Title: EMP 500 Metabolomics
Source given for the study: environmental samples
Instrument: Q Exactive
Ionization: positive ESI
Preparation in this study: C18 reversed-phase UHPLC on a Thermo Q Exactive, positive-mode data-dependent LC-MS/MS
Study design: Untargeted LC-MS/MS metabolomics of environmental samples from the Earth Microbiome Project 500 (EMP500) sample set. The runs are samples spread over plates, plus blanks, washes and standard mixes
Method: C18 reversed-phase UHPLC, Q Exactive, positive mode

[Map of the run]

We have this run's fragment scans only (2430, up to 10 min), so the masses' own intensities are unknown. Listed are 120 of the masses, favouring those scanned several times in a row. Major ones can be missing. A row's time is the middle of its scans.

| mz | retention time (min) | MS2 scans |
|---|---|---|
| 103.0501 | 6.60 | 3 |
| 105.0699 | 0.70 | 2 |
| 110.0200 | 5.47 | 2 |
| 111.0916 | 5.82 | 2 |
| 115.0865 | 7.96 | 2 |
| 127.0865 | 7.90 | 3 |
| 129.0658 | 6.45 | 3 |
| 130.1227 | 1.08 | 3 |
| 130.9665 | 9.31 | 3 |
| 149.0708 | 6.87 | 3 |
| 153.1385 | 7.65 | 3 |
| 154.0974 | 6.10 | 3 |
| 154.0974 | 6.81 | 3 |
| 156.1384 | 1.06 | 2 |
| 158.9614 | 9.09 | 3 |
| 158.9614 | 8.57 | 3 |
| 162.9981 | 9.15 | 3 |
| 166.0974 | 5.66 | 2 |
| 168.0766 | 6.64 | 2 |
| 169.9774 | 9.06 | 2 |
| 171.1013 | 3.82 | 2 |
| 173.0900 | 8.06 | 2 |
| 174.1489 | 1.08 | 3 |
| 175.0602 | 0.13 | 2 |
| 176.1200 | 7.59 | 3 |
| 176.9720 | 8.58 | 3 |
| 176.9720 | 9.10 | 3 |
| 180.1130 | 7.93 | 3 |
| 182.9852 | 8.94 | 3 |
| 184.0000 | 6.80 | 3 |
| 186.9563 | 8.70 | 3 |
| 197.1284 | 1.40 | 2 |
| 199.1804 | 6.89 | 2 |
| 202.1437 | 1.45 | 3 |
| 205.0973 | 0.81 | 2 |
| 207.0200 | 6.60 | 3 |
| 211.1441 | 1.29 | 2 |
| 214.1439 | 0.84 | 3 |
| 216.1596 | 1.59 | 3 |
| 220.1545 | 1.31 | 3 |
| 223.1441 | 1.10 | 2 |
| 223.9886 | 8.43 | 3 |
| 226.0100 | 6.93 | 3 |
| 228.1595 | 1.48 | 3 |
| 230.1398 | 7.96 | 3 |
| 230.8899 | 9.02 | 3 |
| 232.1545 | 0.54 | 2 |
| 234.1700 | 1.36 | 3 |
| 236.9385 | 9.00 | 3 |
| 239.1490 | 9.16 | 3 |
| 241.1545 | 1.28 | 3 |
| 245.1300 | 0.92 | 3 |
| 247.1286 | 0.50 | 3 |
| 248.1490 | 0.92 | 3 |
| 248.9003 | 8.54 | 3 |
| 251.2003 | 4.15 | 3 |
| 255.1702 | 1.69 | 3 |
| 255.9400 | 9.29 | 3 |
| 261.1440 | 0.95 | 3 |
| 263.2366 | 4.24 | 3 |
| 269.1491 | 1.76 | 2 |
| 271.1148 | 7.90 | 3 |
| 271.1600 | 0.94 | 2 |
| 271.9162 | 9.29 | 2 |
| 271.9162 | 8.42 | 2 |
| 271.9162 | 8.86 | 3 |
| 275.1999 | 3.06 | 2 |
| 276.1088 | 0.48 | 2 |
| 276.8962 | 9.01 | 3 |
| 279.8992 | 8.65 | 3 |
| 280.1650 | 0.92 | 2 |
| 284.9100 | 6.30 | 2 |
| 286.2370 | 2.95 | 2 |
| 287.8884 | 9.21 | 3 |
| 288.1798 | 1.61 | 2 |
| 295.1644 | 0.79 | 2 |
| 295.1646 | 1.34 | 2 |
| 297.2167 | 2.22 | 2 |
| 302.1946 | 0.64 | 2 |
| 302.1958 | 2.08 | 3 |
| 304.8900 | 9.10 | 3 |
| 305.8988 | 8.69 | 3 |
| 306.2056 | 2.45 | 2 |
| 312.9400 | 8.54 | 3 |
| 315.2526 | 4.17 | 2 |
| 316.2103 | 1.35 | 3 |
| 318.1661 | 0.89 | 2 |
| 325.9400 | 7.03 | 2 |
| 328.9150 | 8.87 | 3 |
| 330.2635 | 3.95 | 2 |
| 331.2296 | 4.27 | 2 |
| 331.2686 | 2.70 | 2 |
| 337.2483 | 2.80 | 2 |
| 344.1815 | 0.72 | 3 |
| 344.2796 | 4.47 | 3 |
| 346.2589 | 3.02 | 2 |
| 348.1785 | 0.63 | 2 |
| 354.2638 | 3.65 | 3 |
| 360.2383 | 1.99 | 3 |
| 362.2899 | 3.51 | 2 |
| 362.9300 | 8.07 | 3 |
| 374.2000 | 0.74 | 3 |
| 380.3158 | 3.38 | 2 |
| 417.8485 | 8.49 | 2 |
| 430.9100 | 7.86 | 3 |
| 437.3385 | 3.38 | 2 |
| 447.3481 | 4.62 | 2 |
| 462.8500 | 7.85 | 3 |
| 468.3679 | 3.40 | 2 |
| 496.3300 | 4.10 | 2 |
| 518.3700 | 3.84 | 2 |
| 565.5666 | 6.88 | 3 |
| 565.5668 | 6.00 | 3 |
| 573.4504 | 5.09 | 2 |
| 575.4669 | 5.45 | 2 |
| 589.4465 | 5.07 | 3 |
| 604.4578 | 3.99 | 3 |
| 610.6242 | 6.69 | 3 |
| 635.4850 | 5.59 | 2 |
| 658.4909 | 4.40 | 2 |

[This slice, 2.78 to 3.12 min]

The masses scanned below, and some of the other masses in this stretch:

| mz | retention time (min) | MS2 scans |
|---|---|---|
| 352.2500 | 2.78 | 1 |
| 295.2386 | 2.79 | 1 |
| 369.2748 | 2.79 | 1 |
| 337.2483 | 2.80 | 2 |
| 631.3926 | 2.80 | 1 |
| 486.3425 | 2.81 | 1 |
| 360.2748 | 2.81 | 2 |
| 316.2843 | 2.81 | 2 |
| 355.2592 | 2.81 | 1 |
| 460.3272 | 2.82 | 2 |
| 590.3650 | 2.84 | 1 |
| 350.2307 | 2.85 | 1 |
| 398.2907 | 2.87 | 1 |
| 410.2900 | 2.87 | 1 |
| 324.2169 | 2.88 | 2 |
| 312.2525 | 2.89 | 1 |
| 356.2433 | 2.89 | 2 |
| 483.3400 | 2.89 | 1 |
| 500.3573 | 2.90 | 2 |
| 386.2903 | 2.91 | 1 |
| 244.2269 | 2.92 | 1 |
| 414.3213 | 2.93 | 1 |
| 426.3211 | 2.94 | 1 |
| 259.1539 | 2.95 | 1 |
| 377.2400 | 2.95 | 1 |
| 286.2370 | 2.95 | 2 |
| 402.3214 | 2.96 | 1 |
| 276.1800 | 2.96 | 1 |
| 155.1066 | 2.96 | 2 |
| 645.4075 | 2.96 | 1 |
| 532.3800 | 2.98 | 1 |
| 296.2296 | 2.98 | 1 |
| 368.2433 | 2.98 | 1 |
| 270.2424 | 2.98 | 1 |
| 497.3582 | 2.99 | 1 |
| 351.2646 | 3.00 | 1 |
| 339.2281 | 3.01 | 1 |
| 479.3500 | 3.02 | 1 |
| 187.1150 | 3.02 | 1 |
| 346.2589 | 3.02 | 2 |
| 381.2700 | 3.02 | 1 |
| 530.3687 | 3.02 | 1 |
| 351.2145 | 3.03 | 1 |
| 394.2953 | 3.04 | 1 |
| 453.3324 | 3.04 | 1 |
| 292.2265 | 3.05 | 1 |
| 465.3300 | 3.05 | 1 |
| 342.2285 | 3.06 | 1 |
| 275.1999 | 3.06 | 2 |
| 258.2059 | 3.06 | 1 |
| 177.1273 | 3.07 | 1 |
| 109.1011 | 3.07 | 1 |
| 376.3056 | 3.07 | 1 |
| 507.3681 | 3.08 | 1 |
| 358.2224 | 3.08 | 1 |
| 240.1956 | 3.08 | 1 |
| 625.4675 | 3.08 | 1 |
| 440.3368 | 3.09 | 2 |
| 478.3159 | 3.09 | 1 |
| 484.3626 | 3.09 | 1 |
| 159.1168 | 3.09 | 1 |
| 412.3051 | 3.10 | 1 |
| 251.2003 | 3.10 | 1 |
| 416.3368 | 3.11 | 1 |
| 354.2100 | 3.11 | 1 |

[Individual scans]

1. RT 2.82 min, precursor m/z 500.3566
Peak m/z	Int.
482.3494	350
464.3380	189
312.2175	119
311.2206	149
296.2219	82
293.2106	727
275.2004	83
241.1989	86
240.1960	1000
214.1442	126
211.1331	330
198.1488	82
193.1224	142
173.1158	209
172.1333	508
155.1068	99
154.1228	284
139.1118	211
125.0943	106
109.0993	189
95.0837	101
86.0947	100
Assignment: The ion is C27H50NO7+.
Peaks:
139.1118 C9H15O+
154.1228 C9H16NO+
155.1068 C9H15O2+
172.1333 C9H18NO2+
193.1224 C12H17O2+
198.1488 C11H20NO2+
211.1331 C12H19O3+
214.1442 C11H20NO3+
240.1960 C14H26NO2+
293.2106 C18H29O3+
296.2219 C17H30NO3+
311.2206 C18H31O4+
312.2175 C17H30NO4+
464.3380 C27H46NO5+ loss of 2 H2O
482.3494 C27H48NO6+ loss of H2O

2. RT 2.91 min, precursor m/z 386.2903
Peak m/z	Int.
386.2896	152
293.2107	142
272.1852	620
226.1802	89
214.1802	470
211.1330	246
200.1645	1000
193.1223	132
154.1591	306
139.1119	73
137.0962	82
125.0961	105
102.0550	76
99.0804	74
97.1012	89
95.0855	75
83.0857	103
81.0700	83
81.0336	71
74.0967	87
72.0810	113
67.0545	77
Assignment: Likely formula C21H39NO5 ([M+H]+, ion C21H40NO5+).
Peaks:
67.0545 C5H7+
72.0810 C4H10N+
74.0967 C4H12N+
81.0336 C5H5O+
81.0700 C6H9+
83.0857 C6H11+
95.0855 C7H11+
97.1012 C7H13+
99.0804 C6H11O+
102.0550 C4H8NO2+
125.0961 C8H13O+
137.0962 C9H13O+
139.1119 C9H15O+
154.1591 C10H20N+
193.1223 C12H17O2+
200.1645 C11H22NO2+
211.1330 C12H19O3+
214.1802 C12H24NO2+
226.1802 C13H24NO2+
272.1852 C14H26NO4+
293.2107 C18H29O3+
386.2896 precursor

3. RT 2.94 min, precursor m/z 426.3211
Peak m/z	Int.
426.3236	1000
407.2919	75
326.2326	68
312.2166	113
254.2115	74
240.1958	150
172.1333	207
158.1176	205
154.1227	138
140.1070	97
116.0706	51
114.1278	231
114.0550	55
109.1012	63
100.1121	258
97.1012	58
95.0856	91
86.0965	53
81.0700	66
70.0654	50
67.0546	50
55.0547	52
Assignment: Best ion formula, uncertain: C24H44NO5+.
Peaks:
55.0547 C4H7+
67.0546 C5H7+
70.0654 C4H8N+
81.0700 C6H9+
86.0965 C5H12N+
95.0856 C7H11+
97.1012 C7H13+
100.1121 C6H14N+
109.1012 C8H13+
114.0550 C5H8NO2+
114.1278 C7H16N+
116.0706 C5H10NO2+
140.1070 C8H14NO+
154.1227 C9H16NO+
158.1176 C8H16NO2+
172.1333 C9H18NO2+
240.1958 C14H26NO2+
254.2115 C15H28NO2+
312.2166 C17H30NO4+
326.2326 C18H32NO4+
426.3236 precursor

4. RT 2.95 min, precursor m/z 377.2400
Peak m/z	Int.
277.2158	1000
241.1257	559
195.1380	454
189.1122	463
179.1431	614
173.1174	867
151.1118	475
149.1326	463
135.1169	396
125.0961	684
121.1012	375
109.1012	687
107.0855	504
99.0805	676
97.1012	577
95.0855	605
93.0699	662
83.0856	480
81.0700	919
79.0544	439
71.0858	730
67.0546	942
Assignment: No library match. Formula candidates: C16H33N4O6+ 0.10. Fragments with one fitting formula: 149.1326 C11H17+, 135.1169 C10H15+, 109.1012 C8H13+, 107.0855 C8H11+, 97.1012 C7H13+, 95.0855 C7H11+, 93.0699 C7H9+, 83.0856 C6H11+, 81.0700 C6H9+, 79.0544 C6H7+, 71.0858 C5H11+, 67.0546 C5H7+.

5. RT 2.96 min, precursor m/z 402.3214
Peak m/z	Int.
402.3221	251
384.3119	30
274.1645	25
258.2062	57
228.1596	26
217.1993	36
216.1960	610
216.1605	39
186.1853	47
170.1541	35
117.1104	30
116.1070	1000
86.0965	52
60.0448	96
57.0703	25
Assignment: Best formula C22H43NO5 as [M+H]+; not identified further.
Peaks:
60.0448 C2H6NO+
86.0965 C5H12N+
116.1070 C6H14NO+
186.1853 C11H24NO+
216.1960 C12H26NO2+
258.2062 C14H28NO3+
402.3221 precursor

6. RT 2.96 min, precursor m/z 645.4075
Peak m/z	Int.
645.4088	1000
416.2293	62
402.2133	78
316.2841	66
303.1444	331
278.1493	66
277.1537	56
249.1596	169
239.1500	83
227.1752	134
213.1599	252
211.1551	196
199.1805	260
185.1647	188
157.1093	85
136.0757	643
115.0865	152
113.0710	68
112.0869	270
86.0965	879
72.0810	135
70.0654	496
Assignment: Likely formula C32H52N8O6 ([M+H]+, ion C32H53N8O6+). Likely class: Carboxylic acids and derivatives.
Peaks:
70.0654 C4H8N+
72.0810 C4H10N+
86.0965 C5H12N+
112.0869 C5H10N3+
113.0710 C5H9N2O+
115.0865 C5H11N2O+
136.0757 C8H10NO+
157.1093 C6H13N4O+
185.1647 C10H21N2O+
199.1805 C11H23N2O+
211.1551 C10H19N4O+
213.1599 C11H21N2O2+
227.1752 C12H23N2O2+
249.1596 C14H21N2O2+
277.1537 C15H21N2O3+
278.1493 C14H20N3O3+
303.1444 C15H19N4O3+
316.2841 C18H38NO3+
402.2133 C20H28N5O4+
416.2293 C21H30N5O4+
645.4088 precursor

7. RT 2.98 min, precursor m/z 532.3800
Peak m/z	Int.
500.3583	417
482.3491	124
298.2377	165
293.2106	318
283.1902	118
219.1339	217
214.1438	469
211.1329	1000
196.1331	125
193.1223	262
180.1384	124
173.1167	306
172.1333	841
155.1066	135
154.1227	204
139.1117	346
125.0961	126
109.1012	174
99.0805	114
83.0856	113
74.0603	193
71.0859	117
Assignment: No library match. No formula scored well. Fragments with one fitting formula: 109.1012 C8H13+, 83.0856 C6H11+, 74.0603 C3H8NO+, 71.0859 C5H11+.

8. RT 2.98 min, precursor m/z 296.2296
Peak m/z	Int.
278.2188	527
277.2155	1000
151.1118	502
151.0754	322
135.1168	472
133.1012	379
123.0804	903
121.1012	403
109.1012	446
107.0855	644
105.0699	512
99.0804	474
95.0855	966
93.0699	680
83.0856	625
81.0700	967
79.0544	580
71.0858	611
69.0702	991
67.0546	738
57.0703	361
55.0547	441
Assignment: A weak lead: FA 18:3;O, C18H30O3, [M+H]+. What was isolated is the M+1 isotope of that ion.

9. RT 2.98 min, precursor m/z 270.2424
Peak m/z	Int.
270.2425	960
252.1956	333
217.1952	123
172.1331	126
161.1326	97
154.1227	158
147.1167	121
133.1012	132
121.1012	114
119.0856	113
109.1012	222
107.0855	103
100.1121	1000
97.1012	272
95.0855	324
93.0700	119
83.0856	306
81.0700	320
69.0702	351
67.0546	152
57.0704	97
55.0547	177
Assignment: Best ion formula, uncertain: C16H32NO2+.
Peaks:
55.0547 C4H7+
57.0704 C4H9+
67.0546 C5H7+
69.0702 C5H9+
81.0700 C6H9+
83.0856 C6H11+
93.0700 C7H9+
95.0855 C7H11+
97.1012 C7H13+
100.1121 C6H14N+
107.0855 C8H11+
109.1012 C8H13+
119.0856 C9H11+
133.1012 C10H13+
147.1167 C11H15+
154.1227 C9H16NO+
172.1331 C9H18NO2+ loss of C7H14
217.1952 C16H25+ loss of 2 H2O + NH3
270.2425 precursor

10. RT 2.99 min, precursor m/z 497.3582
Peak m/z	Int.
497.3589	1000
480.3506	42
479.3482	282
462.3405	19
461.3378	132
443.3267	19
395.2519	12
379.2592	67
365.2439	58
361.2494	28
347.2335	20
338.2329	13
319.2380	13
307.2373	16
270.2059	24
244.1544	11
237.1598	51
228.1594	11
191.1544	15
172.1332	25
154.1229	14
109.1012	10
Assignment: Best ion formula, uncertain: C27H49N2O6+. This scan alone may not settle the call.
Peaks:
154.1229 C9H16NO+
172.1332 C9H18NO2+
191.1544 C12H19N2+
237.1598 C13H21N2O2+
270.2059 C15H28NO3+
307.2373 C18H31N2O2+
319.2380 C19H31N2O2+
338.2329 C19H32NO4+
365.2439 C20H33N2O4+
379.2592 C21H35N2O4+
395.2519 C21H35N2O5+
443.3267 C27H43N2O3+ loss of 3 H2O
461.3378 C27H45N2O4+ loss of 2 H2O
479.3482 C27H47N2O5+ loss of H2O
497.3589 precursor

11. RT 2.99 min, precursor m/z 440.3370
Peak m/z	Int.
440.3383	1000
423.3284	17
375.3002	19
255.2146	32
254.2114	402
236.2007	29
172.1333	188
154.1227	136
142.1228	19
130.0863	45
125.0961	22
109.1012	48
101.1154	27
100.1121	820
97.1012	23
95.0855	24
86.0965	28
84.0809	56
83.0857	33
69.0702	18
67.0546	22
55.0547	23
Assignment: Best ion formula, uncertain: C25H46NO5+. This spectrum alone may not be enough to confirm it.
Peaks:
109.1012 C8H13+
154.1227 C9H16NO+
172.1333 C9H18NO2+
254.2114 C15H28NO2+
440.3383 precursor

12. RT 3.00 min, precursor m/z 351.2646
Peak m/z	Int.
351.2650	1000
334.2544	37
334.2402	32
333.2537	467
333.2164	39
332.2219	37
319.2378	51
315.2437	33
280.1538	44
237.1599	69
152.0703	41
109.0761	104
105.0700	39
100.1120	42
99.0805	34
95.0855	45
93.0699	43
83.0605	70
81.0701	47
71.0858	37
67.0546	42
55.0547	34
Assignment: Best ion formula, uncertain: C20H35N2O3+.
Peaks:
55.0547 C4H7+
67.0546 C5H7+
71.0858 C5H11+
81.0701 C6H9+
83.0605 C4H7N2+
93.0699 C7H9+
95.0855 C7H11+
99.0805 C6H11O+
100.1120 C6H14N+
105.0700 C8H9+
109.0761 C6H9N2+
152.0703 C8H10NO2+
237.1599 C13H21N2O2+
315.2437 C20H31N2O+ loss of 2 H2O
319.2378 C19H31N2O2+ loss of CH4O
333.2537 C20H33N2O2+ loss of H2O
351.2650 precursor

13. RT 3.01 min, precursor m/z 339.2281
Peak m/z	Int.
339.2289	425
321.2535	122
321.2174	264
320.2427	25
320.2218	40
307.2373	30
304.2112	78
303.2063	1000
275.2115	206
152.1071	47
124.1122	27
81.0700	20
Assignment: The ion is C18H31N2O4+.
Peaks:
152.1071 C9H14NO+
275.2115 C17H27N2O+ loss of CH2O2 + H2O
303.2063 C18H27N2O2+ loss of 2 H2O
321.2174 C18H29N2O3+ loss of H2O
339.2289 precursor

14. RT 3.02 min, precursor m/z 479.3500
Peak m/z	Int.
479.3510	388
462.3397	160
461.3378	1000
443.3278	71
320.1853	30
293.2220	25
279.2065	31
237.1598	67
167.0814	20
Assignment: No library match. Formula candidates: C27H47N2O5+ 0.29.

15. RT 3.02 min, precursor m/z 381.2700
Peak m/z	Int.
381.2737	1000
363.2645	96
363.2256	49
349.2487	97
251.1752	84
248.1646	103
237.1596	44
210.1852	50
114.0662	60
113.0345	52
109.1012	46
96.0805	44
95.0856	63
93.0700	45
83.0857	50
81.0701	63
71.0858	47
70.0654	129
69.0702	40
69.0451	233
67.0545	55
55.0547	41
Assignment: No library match. No formula scored well. Fragments with one fitting formula: 113.0345 C4H5N2O2+, 109.1012 C8H13+, 96.0805 C6H10N+, 95.0856 C7H11+, 93.0700 C7H9+, 83.0857 C6H11+, 81.0701 C6H9+, 71.0858 C5H11+, 70.0654 C4H8N+, 69.0702 C5H9+, 69.0451 C3H5N2+, 67.0545 C5H7+, 55.0547 C4H7+.

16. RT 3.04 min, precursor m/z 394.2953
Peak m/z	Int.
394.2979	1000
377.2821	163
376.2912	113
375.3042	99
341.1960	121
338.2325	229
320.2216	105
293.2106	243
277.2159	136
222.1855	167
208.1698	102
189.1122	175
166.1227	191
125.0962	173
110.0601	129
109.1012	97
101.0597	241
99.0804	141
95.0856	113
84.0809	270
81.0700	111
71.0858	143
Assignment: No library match. Formula candidates: C23H40NO4+ 0.57. If C23H40NO4+: peaks explained: 338.2325 C19H32NO4+, 320.2216 C19H30NO3+, 293.2106 C18H29O3+, 277.2159 C18H29O2+, 222.1855 C14H24NO+, 208.1698 C13H22NO+, 189.1122 C9H17O4+, 166.1227 C10H16NO+, 125.0962 C8H13O+, 110.0601 C6H8NO+, 109.1012 C8H13+, 101.0597 C5H9O2+, 99.0804 C6H11O+, 95.0856 C7H11+, 84.0809 C5H10N+, 81.0700 C6H9+, 71.0858 C5H11+. Mass differences fit C4H8 to 338.2325.

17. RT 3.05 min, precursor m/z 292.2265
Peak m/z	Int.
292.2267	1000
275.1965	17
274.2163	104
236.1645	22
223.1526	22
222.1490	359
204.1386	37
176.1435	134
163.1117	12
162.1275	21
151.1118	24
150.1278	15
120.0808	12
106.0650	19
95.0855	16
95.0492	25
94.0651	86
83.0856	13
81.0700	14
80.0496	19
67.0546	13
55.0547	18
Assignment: The ion is C18H30NO2+.
Peaks:
55.0547 C4H7+
80.0496 C5H6N+
94.0651 C6H8N+
95.0492 C6H7O+
95.0855 C7H11+
106.0650 C7H8N+
150.1278 C10H16N+
151.1118 C10H15O+
162.1275 C11H16N+
176.1435 C12H18N+
204.1386 C13H18NO+ loss of C5H12O
222.1490 C13H20NO2+ loss of C5H10
236.1645 C14H22NO2+ loss of C4H8
274.2163 C18H28NO+ loss of H2O
292.2267 precursor

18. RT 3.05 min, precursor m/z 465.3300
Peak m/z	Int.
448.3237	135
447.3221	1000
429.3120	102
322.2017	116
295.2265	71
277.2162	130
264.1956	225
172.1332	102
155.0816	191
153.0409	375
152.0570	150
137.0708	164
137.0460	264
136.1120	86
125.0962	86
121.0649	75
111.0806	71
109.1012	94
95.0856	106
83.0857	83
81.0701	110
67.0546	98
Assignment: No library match. No formula scored well. Fragments with one fitting formula: 155.0816 C7H11N2O2+, 136.1120 C9H14N+, 125.0962 C8H13O+, 111.0806 C7H11O+, 109.1012 C8H13+, 95.0856 C7H11+, 83.0857 C6H11+, 81.0701 C6H9+, 67.0546 C5H7+.

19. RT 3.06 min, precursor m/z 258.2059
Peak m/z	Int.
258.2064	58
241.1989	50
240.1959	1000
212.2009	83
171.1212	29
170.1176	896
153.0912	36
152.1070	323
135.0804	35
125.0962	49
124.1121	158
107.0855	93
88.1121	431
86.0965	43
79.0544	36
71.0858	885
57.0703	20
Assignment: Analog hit: 3-hydroxynonanoyl amylamine | CCCCCCC(O)CC(=O)NCCCCC | [M+H]+ | delta +13.9793 | +O -H2. Formula C14H27NO3, [M+H]+. The link is tentative.
Peaks:
57.0703 C4H9+
71.0858 C5H11+
88.1121 C5H14N+
135.0804 C9H11O+
170.1176 C9H16NO2+ loss of C5H12O
240.1959 C14H26NO2+ loss of H2O
258.2064 precursor

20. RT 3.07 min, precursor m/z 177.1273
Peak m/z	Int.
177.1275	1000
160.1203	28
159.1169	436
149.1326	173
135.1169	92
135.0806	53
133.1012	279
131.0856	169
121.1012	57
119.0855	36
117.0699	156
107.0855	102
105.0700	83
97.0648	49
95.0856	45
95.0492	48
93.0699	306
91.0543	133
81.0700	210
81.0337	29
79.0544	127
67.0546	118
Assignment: The ion is C12H17O+.
Peaks:
67.0546 C5H7+
79.0544 C6H7+ loss of C6H10O
81.0337 C5H5O+ loss of C7H12
81.0700 C6H9+ loss of C6H8O
91.0543 C7H7+ loss of C5H10O
93.0699 C7H9+ loss of C5H8O
95.0492 C6H7O+ loss of C6H10
95.0856 C7H11+ loss of C5H6O
97.0648 C6H9O+ loss of C6H8
105.0700 C8H9+ loss of C4H8O
107.0855 C8H11+ loss of C4H6O
117.0699 C9H9+ loss of C3H8O
119.0855 C9H11+ loss of C3H6O
131.0856 C10H11+ loss of C2H6O
133.1012 C10H13+ loss of C2H4O
135.0806 C9H11O+ loss of C3H6
135.1169 C10H15+ loss of C2H2O
149.1326 C11H17+ loss of CO
159.1169 C12H15+ loss of H2O
177.1275 precursor

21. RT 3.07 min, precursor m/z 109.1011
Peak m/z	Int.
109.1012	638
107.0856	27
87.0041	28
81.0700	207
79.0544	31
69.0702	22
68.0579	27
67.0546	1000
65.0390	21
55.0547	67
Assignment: The ion is C8H13+.
Peaks:
55.0547 C4H7+ loss of C4H6
67.0546 C5H7+ loss of C3H6
81.0700 C6H9+ loss of C2H4
109.1012 precursor

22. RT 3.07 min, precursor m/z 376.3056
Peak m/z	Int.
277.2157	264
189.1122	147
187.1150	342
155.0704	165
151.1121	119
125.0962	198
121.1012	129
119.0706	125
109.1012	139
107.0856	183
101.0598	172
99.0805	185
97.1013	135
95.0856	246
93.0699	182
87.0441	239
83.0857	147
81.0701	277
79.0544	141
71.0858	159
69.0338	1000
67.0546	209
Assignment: The ion is C20H42NO5+. Another ion of the same compound would help confirm this.
Peaks:
67.0546 C5H7+
69.0338 C4H5O+
71.0858 C5H11+
79.0544 C6H7+
81.0701 C6H9+
83.0857 C6H11+
87.0441 C4H7O2+
93.0699 C7H9+
95.0856 C7H11+
97.1013 C7H13+
99.0805 C6H11O+
101.0598 C5H9O2+
107.0856 C8H11+
109.1012 C8H13+
119.0706 C5H11O3+
125.0962 C8H13O+
151.1121 C10H15O+
155.0704 C8H11O3+
189.1122 C9H17O4+
277.2157 C18H29O2+

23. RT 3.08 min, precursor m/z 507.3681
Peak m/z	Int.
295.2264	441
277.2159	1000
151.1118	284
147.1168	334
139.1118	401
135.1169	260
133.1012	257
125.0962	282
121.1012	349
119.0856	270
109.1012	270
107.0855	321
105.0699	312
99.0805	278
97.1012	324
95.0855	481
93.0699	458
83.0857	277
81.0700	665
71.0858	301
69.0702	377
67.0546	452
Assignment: The ion is C30H51O6+.
Peaks:
67.0546 C5H7+
69.0702 C5H9+
71.0858 C5H11+
81.0700 C6H9+
83.0857 C6H11+
93.0699 C7H9+
95.0855 C7H11+
97.1012 C7H13+
99.0805 C6H11O+
105.0699 C8H9+
107.0855 C8H11+
109.1012 C8H13+
119.0856 C9H11+
125.0962 C8H13O+
133.1012 C10H13+
135.1169 C10H15+
139.1118 C9H15O+
147.1168 C11H15+
151.1118 C10H15O+
277.2159 C18H29O2+
295.2264 C18H31O3+

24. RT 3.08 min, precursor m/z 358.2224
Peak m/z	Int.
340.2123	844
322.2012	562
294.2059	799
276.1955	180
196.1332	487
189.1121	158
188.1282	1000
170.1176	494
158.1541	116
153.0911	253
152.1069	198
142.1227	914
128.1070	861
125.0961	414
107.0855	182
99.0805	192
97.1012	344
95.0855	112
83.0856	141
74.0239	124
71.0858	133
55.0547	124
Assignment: The ion is C18H32NO6+.
Peaks:
55.0547 C4H7+
71.0858 C5H11+
74.0239 C2H4NO2+
83.0856 C6H11+
95.0855 C7H11+
97.1012 C7H13+
99.0805 C6H11O+
107.0855 C8H11+
125.0961 C8H13O+
128.1070 C7H14NO+
142.1227 C8H16NO+
152.1069 C9H14NO+
153.0911 C9H13O2+
158.1541 C9H20NO+
170.1176 C9H16NO2+
188.1282 C9H18NO3+
189.1121 C9H17O4+
196.1332 C11H18NO2+
276.1955 C17H26NO2+
294.2059 C17H28NO3+ loss of CH2O2 + H2O
322.2012 C18H28NO4+ loss of 2 H2O
340.2123 C18H30NO5+ loss of H2O

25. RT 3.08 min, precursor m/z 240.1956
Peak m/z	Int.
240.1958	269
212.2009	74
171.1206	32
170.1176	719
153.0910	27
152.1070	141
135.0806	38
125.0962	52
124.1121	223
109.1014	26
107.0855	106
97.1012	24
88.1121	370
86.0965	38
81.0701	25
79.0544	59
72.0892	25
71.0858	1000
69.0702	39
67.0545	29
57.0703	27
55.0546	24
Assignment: Comes out with scan 19, and the two masses fit one molecule, C14H27NO3, as [M+H]+ there and [M+H-H2O]+ here. That would make the ion C14H26NO2+.
Peaks:
55.0546 C4H7+
57.0703 C4H9+
67.0545 C5H7+
69.0702 C5H9+
71.0858 C5H11+
79.0544 C6H7+
81.0701 C6H9+
88.1121 C5H14N+
97.1012 C7H13+
107.0855 C8H11+
125.0962 C8H13O+
153.0910 C9H13O2+ loss of C5H13N
170.1176 C9H16NO2+ loss of C5H10
240.1958 precursor

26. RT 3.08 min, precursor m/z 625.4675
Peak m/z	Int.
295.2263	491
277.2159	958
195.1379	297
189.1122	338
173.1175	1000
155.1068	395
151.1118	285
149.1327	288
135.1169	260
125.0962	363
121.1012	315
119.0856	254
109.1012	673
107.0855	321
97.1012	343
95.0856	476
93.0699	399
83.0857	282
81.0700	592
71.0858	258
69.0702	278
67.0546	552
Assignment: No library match. Formula candidates: C36H65O8+ 0.78. If right, neutral C36H64O8, [M+H]+. If C36H65O8+: fragment formulas: 295.2263 C18H31O3+, 277.2159 C18H29O2+, 195.1379 C12H19O2+, 189.1122 C9H17O4+, 173.1175 C9H17O3+, 155.1068 C9H15O2+, 151.1118 C10H15O+, 149.1327 C11H17+, 135.1169 C10H15+, 125.0962 C8H13O+, 119.0856 C9H11+, 109.1012 C8H13+, 107.0855 C8H11+, 97.1012 C7H13+, 95.0856 C7H11+, 93.0699 C7H9+, 83.0857 C6H11+, 81.0700 C6H9+, 71.0858 C5H11+, 69.0702 C5H9+, 67.0546 C5H7+.

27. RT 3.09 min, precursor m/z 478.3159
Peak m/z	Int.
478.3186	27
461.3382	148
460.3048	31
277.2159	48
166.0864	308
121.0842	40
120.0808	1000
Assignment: Likely formula C27H43NO6 ([M+H]+, ion C27H44NO6+).
Peaks:
120.0808 C8H10N+
166.0864 C9H12NO2+
277.2159 C18H29O2+
478.3186 precursor

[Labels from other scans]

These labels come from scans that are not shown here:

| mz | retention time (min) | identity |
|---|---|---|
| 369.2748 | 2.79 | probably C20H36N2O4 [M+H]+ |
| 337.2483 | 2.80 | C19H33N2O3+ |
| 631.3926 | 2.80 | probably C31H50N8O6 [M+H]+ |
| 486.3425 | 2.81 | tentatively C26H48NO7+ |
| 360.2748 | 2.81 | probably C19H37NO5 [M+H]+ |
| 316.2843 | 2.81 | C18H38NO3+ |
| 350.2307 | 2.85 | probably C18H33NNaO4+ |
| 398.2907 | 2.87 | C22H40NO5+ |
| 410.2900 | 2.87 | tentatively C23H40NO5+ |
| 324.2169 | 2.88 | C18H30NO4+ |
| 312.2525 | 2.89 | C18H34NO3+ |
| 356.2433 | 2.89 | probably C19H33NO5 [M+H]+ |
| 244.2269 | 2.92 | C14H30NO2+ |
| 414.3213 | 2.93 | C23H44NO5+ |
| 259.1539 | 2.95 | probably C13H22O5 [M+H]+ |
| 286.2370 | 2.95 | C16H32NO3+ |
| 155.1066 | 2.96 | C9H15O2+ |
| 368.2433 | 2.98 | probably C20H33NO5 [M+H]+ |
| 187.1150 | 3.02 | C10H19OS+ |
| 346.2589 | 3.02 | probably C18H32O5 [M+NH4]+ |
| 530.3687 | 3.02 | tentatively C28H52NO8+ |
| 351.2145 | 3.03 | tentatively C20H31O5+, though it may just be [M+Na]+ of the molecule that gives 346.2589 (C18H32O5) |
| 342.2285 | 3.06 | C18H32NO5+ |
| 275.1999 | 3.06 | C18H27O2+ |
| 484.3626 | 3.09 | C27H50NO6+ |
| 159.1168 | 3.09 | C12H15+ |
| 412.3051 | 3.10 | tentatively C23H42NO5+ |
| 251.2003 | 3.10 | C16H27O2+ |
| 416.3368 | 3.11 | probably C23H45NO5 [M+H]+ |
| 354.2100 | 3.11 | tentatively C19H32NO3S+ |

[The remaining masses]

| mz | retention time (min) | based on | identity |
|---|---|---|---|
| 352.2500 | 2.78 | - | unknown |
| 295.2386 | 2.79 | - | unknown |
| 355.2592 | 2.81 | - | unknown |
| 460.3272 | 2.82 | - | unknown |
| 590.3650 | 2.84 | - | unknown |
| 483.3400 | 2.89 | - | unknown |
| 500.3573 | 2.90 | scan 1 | C27H50NO7+ |
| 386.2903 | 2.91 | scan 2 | probably C21H39NO5 [M+H]+ |
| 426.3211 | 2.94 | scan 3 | tentatively C24H44NO5+ |
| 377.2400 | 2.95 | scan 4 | unknown |
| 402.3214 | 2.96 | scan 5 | probably C22H43NO5 [M+H]+ |
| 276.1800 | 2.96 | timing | probably [M+NH4]+ of the molecule that gives 259.1539 (C13H22O5) |
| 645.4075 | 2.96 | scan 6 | probably C32H52N8O6 [M+H]+ |
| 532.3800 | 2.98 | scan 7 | unknown |
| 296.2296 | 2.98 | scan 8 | perhaps an isotope peak of C18H31O3+ |
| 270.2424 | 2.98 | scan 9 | tentatively C16H32NO2+ |
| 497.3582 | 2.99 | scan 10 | tentatively C27H49N2O6+ |
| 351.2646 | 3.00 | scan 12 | tentatively C20H35N2O3+ |
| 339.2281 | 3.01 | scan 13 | C18H31N2O4+ |
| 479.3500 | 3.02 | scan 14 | unknown |
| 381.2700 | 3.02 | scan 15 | unknown |
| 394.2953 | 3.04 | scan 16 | unknown |
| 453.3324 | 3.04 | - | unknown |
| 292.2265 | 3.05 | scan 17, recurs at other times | C18H30NO2+ (perhaps background, or a peak's tail) |
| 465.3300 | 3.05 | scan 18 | unknown |
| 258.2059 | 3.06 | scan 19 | probably C14H27NO3 [M+H]+ |
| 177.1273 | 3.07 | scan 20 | C12H17O+ |
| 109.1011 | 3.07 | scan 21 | C8H13+ |
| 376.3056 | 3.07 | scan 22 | probably C20H42NO5+ |
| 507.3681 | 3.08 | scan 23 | C30H51O6+ |
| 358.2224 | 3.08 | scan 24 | C18H32NO6+ |
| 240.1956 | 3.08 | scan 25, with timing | probably [M+H-H2O]+ of the molecule that gives 258.2059 (C14H27NO3) |
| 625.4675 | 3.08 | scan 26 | unknown |
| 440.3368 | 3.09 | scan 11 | tentatively C25H46NO5+ |
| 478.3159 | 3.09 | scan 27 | probably C27H43NO6 [M+H]+ |

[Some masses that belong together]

- At 2.95 min, 2 masses probably come from one molecule, C13H22O5: 259.1539 [M+H]+ and 276.1800 [M+NH4]+.
- At 3.06 min, 2 masses probably come from one molecule, C14H27NO3: 258.2059 [M+H]+ and 240.1956 [M+H-H2O]+.